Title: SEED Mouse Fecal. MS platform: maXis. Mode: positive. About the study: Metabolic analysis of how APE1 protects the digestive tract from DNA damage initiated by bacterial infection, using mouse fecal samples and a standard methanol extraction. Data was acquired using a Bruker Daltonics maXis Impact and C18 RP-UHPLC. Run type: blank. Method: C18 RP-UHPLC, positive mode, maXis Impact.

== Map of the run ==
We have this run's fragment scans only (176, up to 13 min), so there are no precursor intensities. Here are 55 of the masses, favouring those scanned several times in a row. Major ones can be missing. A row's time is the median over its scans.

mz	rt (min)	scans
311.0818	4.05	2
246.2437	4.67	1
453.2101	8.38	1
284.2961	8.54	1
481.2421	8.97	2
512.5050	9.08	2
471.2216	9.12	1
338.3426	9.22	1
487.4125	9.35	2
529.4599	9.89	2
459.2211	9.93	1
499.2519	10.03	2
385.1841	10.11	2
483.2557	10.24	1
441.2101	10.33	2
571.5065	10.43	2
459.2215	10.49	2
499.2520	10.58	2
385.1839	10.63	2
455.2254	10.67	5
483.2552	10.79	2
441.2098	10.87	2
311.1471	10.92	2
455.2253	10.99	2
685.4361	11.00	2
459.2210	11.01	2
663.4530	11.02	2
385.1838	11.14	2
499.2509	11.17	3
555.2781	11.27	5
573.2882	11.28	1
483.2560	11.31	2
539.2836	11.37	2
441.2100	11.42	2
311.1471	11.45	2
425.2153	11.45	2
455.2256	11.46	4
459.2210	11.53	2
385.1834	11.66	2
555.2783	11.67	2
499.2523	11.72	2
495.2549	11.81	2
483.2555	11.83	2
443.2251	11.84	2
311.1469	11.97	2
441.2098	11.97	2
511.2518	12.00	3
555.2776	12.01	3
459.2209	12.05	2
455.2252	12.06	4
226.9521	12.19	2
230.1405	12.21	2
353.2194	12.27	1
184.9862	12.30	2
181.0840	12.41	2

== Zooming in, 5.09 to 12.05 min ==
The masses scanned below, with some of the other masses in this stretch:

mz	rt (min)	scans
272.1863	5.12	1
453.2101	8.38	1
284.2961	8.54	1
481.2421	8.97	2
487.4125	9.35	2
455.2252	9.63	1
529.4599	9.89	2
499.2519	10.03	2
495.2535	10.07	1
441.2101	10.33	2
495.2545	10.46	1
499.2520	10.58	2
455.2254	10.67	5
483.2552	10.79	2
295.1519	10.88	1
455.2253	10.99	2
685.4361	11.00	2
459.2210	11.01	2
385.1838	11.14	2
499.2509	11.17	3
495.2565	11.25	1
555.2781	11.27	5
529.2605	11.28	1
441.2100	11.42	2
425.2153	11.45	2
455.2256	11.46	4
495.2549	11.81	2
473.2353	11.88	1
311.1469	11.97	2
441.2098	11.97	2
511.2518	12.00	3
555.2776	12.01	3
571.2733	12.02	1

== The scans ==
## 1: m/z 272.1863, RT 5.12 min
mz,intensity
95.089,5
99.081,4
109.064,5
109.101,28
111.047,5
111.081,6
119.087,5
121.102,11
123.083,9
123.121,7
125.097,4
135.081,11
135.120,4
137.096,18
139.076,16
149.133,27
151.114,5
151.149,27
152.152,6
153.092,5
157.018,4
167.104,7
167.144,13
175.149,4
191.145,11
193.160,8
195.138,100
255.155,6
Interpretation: Candidate ion formulas, none certain: C14H26NO4+, score 0.69. Top candidate: [M+H]+ of C14H25NO4. Assuming C14H26NO4+: peaks explained: 195.138 C12H19O2+, 151.149 C11H19+, 149.133 C11H17+, 109.101 C8H13+.

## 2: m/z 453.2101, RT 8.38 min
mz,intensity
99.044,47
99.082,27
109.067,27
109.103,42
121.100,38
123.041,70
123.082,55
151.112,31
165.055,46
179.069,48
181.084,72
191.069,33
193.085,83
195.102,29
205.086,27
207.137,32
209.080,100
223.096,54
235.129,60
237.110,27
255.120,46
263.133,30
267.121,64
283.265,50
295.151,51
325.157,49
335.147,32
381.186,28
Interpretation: Small ions: 109.103 C8H13+, 109.067 C7H9O+.

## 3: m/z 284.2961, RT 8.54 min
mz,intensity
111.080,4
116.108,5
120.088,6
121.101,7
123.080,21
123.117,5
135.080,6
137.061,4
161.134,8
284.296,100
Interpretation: Assigned ions: 123.117 C9H15+, 121.101 C9H13+. C18H38NO+; most likely C18H37NO as [M+H]+. No structure assigned.

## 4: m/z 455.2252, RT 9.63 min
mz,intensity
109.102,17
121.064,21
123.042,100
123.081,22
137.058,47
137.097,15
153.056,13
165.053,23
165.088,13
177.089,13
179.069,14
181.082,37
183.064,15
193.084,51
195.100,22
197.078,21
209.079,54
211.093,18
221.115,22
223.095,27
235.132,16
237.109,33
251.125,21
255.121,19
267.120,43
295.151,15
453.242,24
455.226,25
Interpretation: C21H36NaO9+; most likely C21H36O9 as [M+Na]+. No structure assigned. A better scan would help confirm this. Confidence 0.76.

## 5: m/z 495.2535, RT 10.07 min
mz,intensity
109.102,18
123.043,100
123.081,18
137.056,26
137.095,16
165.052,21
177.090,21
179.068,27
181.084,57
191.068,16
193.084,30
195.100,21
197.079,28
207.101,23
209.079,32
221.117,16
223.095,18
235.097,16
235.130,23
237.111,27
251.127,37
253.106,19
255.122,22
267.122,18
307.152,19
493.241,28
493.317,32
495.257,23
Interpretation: Small ions: 109.102 C8H13+. Candidate ion formulas, none certain: C24H40NaO9+, score 0.09.

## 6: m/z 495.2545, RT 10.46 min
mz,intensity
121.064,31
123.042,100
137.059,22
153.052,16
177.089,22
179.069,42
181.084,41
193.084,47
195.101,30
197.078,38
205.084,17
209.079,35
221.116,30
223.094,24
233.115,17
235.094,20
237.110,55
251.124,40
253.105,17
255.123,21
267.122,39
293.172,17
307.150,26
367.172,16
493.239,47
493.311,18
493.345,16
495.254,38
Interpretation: Candidate ion formulas, none certain: C24H40NaO9+, score 0.10.

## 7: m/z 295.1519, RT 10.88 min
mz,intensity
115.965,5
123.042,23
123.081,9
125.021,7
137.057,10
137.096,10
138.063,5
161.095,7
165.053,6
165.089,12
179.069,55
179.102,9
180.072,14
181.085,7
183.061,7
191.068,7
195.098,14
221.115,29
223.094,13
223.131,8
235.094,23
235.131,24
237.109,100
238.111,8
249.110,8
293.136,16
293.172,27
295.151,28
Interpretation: Fragments: 249.110 C12H18NaO4+, 235.094 C11H16NaO4+, 179.102 C9H16NaO2+, 165.089 C8H14NaO2+, 137.096 C9H13O+, 125.021 C4H6NaO3+. Tentative composition C14H24NaO5+. Confidence 0.80.
Structure candidates for C14H24O5 [M+Na]+, most likely first: 1,2-bis[(4S)-2,2-dimethyl-1,3-dioxolan-4-yl]but-3-en-2-ol, C=CC(O)(CC1COC(C)(C)O1)C1COC(C)(C)O1, p=16% | none of these, p=84%

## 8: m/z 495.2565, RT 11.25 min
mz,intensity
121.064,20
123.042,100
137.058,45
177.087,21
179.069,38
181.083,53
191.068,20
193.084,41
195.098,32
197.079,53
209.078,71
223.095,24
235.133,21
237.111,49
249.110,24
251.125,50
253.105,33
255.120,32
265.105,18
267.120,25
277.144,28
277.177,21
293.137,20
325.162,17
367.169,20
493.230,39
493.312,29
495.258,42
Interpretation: Candidate ion formulas, none certain: C24H40NaO9+, score 0.11.

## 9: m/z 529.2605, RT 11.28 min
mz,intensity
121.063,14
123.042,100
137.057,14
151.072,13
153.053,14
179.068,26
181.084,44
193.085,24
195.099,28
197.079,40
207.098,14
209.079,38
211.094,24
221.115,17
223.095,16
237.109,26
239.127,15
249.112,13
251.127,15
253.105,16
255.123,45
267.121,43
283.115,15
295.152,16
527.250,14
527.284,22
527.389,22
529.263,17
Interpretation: Candidate ion formulas, none certain: C24H42NaO11+, score 0.09.

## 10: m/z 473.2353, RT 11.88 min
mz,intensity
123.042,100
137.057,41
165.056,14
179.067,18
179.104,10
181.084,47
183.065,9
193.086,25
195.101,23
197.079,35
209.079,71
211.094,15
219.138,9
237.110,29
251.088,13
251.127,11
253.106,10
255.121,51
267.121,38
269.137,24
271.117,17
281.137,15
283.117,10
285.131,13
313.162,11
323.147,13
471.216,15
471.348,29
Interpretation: Candidate ion formulas, none certain: C21H38NaO10+, score 0.12.

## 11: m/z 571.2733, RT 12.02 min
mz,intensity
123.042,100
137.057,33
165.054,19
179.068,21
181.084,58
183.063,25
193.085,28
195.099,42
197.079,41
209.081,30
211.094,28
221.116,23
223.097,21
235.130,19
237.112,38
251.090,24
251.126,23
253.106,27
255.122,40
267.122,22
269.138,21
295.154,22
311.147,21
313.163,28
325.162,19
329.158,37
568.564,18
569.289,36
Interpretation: Candidate ion formulas, none certain: C26H44NaO12+, score 0.09.

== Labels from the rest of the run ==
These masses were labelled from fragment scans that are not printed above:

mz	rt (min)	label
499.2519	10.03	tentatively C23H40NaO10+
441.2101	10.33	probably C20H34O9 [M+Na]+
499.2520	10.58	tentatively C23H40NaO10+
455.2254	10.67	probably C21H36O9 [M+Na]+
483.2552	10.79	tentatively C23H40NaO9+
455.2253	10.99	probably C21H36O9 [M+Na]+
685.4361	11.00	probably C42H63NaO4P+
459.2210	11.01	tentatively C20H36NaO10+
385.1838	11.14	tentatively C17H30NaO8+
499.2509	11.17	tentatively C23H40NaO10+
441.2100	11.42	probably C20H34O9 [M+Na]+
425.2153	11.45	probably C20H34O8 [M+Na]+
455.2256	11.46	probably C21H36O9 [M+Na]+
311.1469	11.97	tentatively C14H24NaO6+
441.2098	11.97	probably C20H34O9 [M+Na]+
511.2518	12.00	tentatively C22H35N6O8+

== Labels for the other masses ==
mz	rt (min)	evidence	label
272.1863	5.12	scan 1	unlabelled
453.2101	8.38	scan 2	unlabelled
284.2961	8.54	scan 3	probably C18H37NO [M+H]+
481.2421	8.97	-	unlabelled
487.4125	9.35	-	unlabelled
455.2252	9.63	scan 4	probably C21H36O9 [M+Na]+
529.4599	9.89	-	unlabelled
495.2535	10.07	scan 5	unlabelled
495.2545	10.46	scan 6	unlabelled
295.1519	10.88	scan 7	tentatively C14H24NaO5+
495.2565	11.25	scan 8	unlabelled
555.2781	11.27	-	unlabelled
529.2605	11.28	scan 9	unlabelled
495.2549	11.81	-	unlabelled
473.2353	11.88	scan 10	unlabelled
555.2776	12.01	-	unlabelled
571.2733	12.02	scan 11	unlabelled